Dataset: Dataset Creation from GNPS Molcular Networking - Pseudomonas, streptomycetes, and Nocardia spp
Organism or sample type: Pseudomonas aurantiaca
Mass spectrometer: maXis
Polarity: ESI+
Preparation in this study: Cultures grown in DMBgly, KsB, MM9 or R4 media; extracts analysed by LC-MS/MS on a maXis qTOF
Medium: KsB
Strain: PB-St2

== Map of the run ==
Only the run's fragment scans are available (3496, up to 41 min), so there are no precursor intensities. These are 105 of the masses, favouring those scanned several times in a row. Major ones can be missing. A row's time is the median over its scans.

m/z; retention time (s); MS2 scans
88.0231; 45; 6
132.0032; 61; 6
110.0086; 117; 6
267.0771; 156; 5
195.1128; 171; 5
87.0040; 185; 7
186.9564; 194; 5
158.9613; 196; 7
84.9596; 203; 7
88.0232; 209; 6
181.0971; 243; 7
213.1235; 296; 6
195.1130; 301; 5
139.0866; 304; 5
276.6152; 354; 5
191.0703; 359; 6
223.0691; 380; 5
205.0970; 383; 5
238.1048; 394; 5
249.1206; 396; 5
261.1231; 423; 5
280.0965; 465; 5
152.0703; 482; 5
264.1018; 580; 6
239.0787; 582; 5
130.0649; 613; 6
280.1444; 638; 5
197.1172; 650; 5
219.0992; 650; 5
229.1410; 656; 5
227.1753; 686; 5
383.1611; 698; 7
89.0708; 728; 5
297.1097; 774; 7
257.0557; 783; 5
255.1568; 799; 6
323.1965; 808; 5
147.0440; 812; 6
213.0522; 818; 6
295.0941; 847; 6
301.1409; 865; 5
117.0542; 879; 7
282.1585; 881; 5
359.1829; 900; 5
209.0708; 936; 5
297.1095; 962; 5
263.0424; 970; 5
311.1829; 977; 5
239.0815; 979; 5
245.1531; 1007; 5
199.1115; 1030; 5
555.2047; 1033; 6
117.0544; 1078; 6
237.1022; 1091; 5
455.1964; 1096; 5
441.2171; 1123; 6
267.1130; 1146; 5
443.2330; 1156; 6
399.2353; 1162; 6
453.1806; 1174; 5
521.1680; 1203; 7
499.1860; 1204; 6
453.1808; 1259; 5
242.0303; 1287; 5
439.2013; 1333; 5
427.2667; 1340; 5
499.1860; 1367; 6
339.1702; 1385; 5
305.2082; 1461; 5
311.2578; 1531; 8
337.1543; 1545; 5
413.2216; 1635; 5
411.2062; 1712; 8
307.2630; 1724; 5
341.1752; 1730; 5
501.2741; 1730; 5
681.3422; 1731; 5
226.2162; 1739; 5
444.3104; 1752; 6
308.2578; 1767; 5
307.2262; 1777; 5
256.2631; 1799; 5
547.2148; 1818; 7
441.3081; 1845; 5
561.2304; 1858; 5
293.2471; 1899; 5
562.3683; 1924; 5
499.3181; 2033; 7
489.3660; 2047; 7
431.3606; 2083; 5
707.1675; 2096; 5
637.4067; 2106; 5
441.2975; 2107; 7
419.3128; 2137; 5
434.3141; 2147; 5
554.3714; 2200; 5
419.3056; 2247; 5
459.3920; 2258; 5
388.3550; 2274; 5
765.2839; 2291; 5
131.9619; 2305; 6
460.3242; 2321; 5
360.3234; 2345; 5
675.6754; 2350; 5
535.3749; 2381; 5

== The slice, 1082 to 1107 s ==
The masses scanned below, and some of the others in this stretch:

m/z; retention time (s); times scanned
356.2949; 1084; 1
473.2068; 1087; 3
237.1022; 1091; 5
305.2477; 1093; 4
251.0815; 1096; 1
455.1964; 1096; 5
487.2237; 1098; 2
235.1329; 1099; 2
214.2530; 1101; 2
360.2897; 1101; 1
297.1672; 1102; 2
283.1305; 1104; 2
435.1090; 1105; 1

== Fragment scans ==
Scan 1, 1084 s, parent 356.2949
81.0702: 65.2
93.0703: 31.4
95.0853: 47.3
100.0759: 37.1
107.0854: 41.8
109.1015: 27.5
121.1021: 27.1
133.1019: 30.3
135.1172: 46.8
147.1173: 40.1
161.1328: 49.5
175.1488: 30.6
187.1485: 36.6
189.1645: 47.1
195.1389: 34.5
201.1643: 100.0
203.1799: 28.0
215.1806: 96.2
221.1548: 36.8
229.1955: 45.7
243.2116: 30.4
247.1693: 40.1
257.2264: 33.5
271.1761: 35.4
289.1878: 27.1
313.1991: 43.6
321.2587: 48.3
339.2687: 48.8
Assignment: Likely formula C24H41NO3 ([M+H-2H2O]+, ion C24H38NO+). Confidence 0.75. Likely class: Steroids and steroid derivatives.
Structure candidates, most likely first: 0.08 CC(CCC(N)=O)C1CCC2C3CC(O)C4CC(O)CCC4(C)C3CCC12C as [M+H-2H2O]+ (in silico) | 0.04 CC(CCC(N)=O)C1CCC2C3C(O)CC4CC(O)CCC4(C)C3CCC12C as [M+H-2H2O]+ | 0.03 CC(CCC(N)=O)C1CCC2C3CC=C4CC(O)CCC4(C)C3CCC12C as [M+H-H2O]+ | 0.85 none of these
Fragment ions: 81.0702 C6H9+ | 93.0703 C7H9+ | 95.0853 C7H11+ | 100.0759 C5H10NO+ | 107.0854 C8H11+ | 109.1015 C8H13+ | 121.1021 C9H13+ | 133.1019 C10H13+ | 135.1172 C10H15+ | 147.1173 C11H15+ | 161.1328 C12H17+ (loss of C12H21NO) | 175.1488 C13H19+ (loss of C11H19NO) | 187.1485 C14H19+ (loss of C10H19NO) | 189.1645 C14H21+ (loss of C10H17NO) | 201.1643 C15H21+ (loss of C9H17NO) | 203.1799 C15H23+ (loss of C9H15NO) | 215.1806 C16H23+ (loss of C8H15NO) | 229.1955 C17H25+ (loss of C7H13NO) | 243.2116 C18H27+ (loss of C6H11NO) | 257.2264 C19H29+ (loss of C5H9NO) | 321.2587 C24H33+ (loss of H2O + NH3) | 339.2687 C24H35O+ (loss of NH3)

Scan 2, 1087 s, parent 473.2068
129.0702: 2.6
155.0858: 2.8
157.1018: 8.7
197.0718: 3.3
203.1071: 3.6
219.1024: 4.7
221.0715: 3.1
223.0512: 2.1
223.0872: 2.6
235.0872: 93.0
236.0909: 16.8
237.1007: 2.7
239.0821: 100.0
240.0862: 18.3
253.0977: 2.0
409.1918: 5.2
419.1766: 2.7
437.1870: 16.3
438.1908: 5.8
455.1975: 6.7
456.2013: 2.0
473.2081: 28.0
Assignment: Likely formula C28H28N2O5 ([M+H]+, ion C28H29N2O5+). Confidence 0.82.
Fragment ions: 157.1018 C12H13+ | 219.1024 C13H15O3+ | 235.0872 C15H11N2O+ | 239.0821 C14H11N2O2+ | 409.1918 C27H25N2O2+ (loss of CH2O2 + H2O) | 437.1870 C28H25N2O3+ (loss of 2 H2O) | 455.1975 C28H27N2O4+ (loss of H2O) | 473.2081 C28H29N2O5+ (precursor)

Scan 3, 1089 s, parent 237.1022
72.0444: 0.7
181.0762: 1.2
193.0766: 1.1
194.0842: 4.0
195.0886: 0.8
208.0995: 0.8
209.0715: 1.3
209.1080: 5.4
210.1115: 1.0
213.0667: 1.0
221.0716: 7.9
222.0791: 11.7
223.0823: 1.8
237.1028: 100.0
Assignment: Likely formula C15H12N2O ([M+H]+, ion C15H13N2O+). Confidence 0.91.
Fragment ions: 72.0444 C3H6NO+ (loss of C12H7N) | 181.0762 C12H9N2+ (loss of C3H4O) | 193.0766 C13H9N2+ (loss of C2H4O) | 194.0842 C13H10N2+• | 209.0715 C13H9N2O+ (loss of C2H4) | 209.1080 C14H13N2+ (loss of CO) | 221.0716 C14H9N2O+ (loss of CH4) | 222.0791 C14H10N2O+• | 237.1028 C15H13N2O+ (precursor)

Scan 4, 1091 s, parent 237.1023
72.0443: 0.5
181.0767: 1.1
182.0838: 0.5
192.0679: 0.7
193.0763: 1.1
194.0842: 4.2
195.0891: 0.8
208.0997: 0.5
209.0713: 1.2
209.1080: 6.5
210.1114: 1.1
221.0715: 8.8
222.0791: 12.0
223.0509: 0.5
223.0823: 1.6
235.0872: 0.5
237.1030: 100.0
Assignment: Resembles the [M+H]+ spectrum of Pyocyanin (Cn1c2cccc(=O)c-2nc2ccccc21, m/z 211.0866); the precursor differs by +C2H2. Likely C15H12N2O, observed as [M+H]+. The link is tentative.
Fragment ions: 181.0767 C12H9N2+ (loss of C3H4O) | 193.0763 C13H9N2+ (loss of C2H4O) | 194.0842 C13H10N2+• | 209.1080 C14H13N2+ (loss of CO) | 222.0791 C14H10N2O+• | 237.1030 C15H13N2O+ (precursor)

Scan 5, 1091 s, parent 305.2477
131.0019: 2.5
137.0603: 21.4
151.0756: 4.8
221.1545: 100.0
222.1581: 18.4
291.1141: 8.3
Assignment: Ion formula C20H33O2+; adduct and structure open. Confidence 0.98.
Fragment ions: 137.0603 C8H9O2+ (loss of C12H24) | 151.0756 C9H11O2+ (loss of C11H22) | 221.1545 C14H21O2+ (loss of C6H12)

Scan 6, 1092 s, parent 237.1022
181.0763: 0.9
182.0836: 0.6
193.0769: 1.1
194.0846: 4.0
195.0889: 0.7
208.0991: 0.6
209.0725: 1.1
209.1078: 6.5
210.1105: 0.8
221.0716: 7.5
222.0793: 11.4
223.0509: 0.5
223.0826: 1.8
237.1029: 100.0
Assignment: Likely formula C15H12N2O ([M+H]+, ion C15H13N2O+). Confidence 0.91.
Fragment ions: 181.0763 C12H9N2+ (loss of C3H4O) | 193.0769 C13H9N2+ (loss of C2H4O) | 194.0846 C13H10N2+• | 209.1078 C14H13N2+ (loss of CO) | 221.0716 C14H9N2O+ (loss of CH4) | 222.0793 C14H10N2O+• | 237.1029 C15H13N2O+ (precursor)

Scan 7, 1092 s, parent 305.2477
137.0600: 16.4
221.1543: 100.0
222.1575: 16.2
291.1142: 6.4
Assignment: Ion formula C20H33O2+; adduct and structure open. Confidence 0.98.
Fragment ions: 137.0600 C8H9O2+ (loss of C12H24) | 221.1543 C14H21O2+ (loss of C6H12)

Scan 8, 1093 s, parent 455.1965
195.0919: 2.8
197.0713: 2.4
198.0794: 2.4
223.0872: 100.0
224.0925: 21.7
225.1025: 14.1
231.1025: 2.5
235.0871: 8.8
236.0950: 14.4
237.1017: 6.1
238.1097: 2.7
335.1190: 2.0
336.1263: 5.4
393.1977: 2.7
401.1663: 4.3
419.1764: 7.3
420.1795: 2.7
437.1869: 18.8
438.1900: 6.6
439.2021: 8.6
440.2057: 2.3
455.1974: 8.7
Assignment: Ion formula C28H27N2O4+; adduct and structure open. Another ion of the same compound would help confirm this. Confidence 0.93.
Fragment ions: 223.0872 C14H11N2O+ | 225.1025 C14H13N2O+ | 235.0871 C15H11N2O+ | 236.0950 C15H12N2O+• | 401.1663 C28H21N2O+ (loss of 3 H2O) | 419.1764 C28H23N2O2+ (loss of 2 H2O) | 437.1869 C28H25N2O3+ (loss of H2O) | 455.1974 C28H27N2O4+ (precursor)

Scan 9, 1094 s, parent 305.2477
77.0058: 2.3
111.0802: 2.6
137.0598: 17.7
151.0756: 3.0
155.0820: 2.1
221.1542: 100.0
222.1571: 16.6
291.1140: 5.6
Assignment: Ion formula C20H33O2+; adduct and structure open. Confidence 0.98.
Fragment ions: 137.0598 C8H9O2+ (loss of C12H24) | 221.1542 C14H21O2+ (loss of C6H12)

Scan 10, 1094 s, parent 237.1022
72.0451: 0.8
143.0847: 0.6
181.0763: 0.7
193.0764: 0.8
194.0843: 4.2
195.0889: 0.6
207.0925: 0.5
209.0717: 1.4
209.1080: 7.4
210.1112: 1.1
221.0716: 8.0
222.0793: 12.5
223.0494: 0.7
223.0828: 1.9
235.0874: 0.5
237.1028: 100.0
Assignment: Likely formula C15H12N2O ([M+H]+, ion C15H13N2O+). Confidence 0.91.
Fragment ions: 72.0451 C3H6NO+ (loss of C12H7N) | 181.0763 C12H9N2+ (loss of C3H4O) | 193.0764 C13H9N2+ (loss of C2H4O) | 194.0843 C13H10N2+• | 207.0925 C14H11N2+ (loss of CH2O) | 209.0717 C13H9N2O+ (loss of C2H4) | 209.1080 C14H13N2+ (loss of CO) | 221.0716 C14H9N2O+ (loss of CH4) | 222.0793 C14H10N2O+• | 237.1028 C15H13N2O+ (precursor)

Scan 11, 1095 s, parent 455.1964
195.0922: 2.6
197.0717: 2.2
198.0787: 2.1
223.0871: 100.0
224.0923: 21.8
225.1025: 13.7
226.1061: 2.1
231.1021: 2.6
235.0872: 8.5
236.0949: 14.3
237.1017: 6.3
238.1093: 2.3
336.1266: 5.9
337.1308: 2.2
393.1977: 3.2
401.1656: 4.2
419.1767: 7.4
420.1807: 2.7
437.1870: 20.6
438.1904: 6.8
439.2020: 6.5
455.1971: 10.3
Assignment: Ion formula C28H27N2O4+; adduct and structure open. Another ion of the same compound would help confirm this. Confidence 0.94.
Fragment ions: 223.0871 C14H11N2O+ | 225.1025 C14H13N2O+ | 235.0872 C15H11N2O+ | 236.0949 C15H12N2O+• | 401.1656 C28H21N2O+ (loss of 3 H2O) | 419.1767 C28H23N2O2+ (loss of 2 H2O) | 437.1870 C28H25N2O3+ (loss of H2O) | 455.1971 C28H27N2O4+ (precursor)

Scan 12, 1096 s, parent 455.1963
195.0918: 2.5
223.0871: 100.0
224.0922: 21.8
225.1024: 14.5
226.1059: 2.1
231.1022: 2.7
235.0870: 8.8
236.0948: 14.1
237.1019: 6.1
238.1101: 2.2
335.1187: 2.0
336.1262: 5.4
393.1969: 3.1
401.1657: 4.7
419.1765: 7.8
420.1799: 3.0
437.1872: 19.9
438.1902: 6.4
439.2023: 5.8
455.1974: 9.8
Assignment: Ion formula C28H27N2O4+; adduct and structure open. Another ion of the same compound would help confirm this. Confidence 0.93.
Fragment ions: 223.0871 C14H11N2O+ | 225.1024 C14H13N2O+ | 235.0870 C15H11N2O+ | 236.0948 C15H12N2O+• | 237.1019 C15H13N2O+ | 401.1657 C28H21N2O+ (loss of 3 H2O) | 419.1765 C28H23N2O2+ (loss of 2 H2O) | 437.1872 C28H25N2O3+ (loss of H2O) | 455.1974 C28H27N2O4+ (precursor)

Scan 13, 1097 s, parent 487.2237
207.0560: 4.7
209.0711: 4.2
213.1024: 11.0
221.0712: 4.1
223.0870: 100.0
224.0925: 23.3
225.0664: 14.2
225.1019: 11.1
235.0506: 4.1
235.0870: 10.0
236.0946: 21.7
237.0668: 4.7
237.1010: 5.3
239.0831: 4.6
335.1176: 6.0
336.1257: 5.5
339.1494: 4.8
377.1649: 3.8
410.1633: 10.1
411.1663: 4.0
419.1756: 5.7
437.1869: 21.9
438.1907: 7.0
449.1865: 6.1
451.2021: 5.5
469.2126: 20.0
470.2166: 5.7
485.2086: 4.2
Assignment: Formula candidates: C29H31N2O5+ 0.36. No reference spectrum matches.

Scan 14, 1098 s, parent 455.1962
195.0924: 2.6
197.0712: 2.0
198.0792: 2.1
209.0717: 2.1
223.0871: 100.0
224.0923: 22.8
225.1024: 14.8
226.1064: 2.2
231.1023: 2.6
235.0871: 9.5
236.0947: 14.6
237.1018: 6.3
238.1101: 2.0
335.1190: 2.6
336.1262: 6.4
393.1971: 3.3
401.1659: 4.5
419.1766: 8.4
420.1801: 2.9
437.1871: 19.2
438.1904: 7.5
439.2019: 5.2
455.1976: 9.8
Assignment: Precursor loses H2O to 437.1871. Formula candidates: C28H27N2O4+ 0.90; C20H31N4O6S+ 0.10. If right, neutral C28H26N2O4, [M+H]+. Under C28H27N2O4+: fragments: 437.1871 C28H25N2O3+, 419.1766 C28H23N2O2+, 401.1659 C28H21N2O+, 235.0871 C15H11N2O+, 225.1024 C14H13N2O+, 223.0871 C14H11N2O+. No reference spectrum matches.

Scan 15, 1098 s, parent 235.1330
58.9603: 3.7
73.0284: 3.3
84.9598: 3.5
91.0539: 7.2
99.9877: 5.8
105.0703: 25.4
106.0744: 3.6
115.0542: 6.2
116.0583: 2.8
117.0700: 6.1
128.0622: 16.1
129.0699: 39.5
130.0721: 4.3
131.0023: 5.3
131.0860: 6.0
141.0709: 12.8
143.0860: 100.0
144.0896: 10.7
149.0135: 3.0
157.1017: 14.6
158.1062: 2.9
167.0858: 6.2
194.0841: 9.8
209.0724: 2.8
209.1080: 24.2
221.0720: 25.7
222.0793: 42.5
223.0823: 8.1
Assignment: Likely formula C14H18O3 ([M+H]+, ion C14H19O3+). Confidence 0.91.
Fragment ions: 91.0539 C7H7+ (loss of C7H12O3) | 105.0703 C8H9+ (loss of C6H10O3) | 115.0542 C9H7+ (loss of C5H12O3) | 117.0700 C9H9+ (loss of C5H10O3) | 128.0622 C10H8+• | 129.0699 C10H9+ (loss of C4H10O3) | 131.0860 C10H11+ (loss of C4H8O3) | 141.0709 C11H9+ | 143.0860 C11H11+ (loss of C3H8O3) | 157.1017 C12H13+ (loss of C2H6O3) | 167.0858 C13H11+

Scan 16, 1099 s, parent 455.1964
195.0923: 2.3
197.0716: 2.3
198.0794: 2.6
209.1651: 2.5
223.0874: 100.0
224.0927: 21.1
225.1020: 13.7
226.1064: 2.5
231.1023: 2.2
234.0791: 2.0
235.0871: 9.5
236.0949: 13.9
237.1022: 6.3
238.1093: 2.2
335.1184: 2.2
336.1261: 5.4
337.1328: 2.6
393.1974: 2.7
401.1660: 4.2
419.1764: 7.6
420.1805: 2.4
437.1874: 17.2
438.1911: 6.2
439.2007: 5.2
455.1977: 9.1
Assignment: Best formula C28H26N2O4 as [M+H]+; not identified further.
Fragment ions: 223.0874 C14H11N2O+ | 225.1020 C14H13N2O+ | 235.0871 C15H11N2O+ | 236.0949 C15H12N2O+• | 237.1022 C15H13N2O+ | 401.1660 C28H21N2O+ (loss of 3 H2O) | 419.1764 C28H23N2O2+ (loss of 2 H2O) | 437.1874 C28H25N2O3+ (loss of H2O) | 455.1977 C28H27N2O4+ (precursor)

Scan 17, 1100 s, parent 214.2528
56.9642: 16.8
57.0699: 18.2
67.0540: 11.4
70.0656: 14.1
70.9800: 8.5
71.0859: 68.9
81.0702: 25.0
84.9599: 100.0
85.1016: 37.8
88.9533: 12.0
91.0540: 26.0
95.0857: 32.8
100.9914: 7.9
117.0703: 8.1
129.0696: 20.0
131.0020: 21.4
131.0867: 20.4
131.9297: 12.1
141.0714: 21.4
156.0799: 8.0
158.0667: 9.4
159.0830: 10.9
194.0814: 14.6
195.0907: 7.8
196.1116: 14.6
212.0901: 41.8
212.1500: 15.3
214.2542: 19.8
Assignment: Likely formula C14H28 ([M+NH4]+, ion C14H32N+). Some main peaks are unassigned, so the spectrum may be mixed.

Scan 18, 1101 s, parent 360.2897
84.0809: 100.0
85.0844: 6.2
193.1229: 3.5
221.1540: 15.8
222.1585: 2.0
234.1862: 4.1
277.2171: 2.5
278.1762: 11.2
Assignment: Tentative composition C23H38NO2+. Confidence 0.74.
Fragment ions: 84.0809 C5H10N+ | 221.1540 C14H21O2+ (loss of C9H17N) | 234.1862 C15H24NO+ (loss of C8H14O)

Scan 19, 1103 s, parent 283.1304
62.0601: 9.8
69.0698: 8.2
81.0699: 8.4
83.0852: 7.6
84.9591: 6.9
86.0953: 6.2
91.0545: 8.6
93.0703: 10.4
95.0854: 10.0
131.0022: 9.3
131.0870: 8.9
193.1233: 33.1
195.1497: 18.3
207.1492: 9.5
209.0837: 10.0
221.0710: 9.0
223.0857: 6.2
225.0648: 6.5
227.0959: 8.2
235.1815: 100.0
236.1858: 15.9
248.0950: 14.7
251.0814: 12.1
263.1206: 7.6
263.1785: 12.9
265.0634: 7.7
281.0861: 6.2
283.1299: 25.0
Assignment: Precursor loses H2O + NH3 to 248.0950. By mass alone: 95.0854 C7H11+, 93.0703 C7H9+, 91.0545 C7H7+, 83.0852 C6H11+, 81.0699 C6H9+, 69.0698 C5H9+, 62.0601 C2H8NO+. Formula: undetermined. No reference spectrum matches.

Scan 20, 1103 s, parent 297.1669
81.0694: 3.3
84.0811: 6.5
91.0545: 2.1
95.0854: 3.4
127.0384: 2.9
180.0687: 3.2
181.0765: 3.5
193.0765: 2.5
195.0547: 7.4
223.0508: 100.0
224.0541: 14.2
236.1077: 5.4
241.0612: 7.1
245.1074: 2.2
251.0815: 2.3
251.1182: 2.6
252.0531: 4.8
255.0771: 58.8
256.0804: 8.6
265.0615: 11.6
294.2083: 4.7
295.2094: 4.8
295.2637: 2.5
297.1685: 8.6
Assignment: Ion formula C14H26NaO5+; adduct and structure open. Another ion of the same compound would help confirm this. Some main peaks are unassigned, so the spectrum may be mixed.

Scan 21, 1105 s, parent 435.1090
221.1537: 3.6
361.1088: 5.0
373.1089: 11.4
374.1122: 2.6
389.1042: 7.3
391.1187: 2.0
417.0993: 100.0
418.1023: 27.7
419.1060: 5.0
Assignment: Precursor loses H2O to 417.0993. Formula candidates: C25H15N4O4+ 0.26. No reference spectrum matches.

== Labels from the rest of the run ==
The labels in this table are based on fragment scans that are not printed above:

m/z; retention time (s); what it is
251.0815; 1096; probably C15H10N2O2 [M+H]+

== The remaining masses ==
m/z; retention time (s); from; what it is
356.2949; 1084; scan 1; probably C24H41NO3 [M+H-2H2O]+
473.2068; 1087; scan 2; probably C28H28N2O5 [M+H]+
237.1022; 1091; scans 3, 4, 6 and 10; probably C15H12N2O [M+H]+
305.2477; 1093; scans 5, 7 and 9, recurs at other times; C20H33O2+ (perhaps background, or a peak's tail)
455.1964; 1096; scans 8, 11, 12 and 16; probably C28H26N2O4 [M+H]+
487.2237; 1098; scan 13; not assigned
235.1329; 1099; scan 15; probably C14H18O3 [M+H]+
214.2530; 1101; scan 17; probably C14H28 [M+NH4]+ (the spectrum may be mixed)
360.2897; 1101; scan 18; tentatively C23H38NO2+
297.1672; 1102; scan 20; probably C14H26NaO5+ (the spectrum may be mixed)
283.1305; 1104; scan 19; not assigned
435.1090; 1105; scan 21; not assigned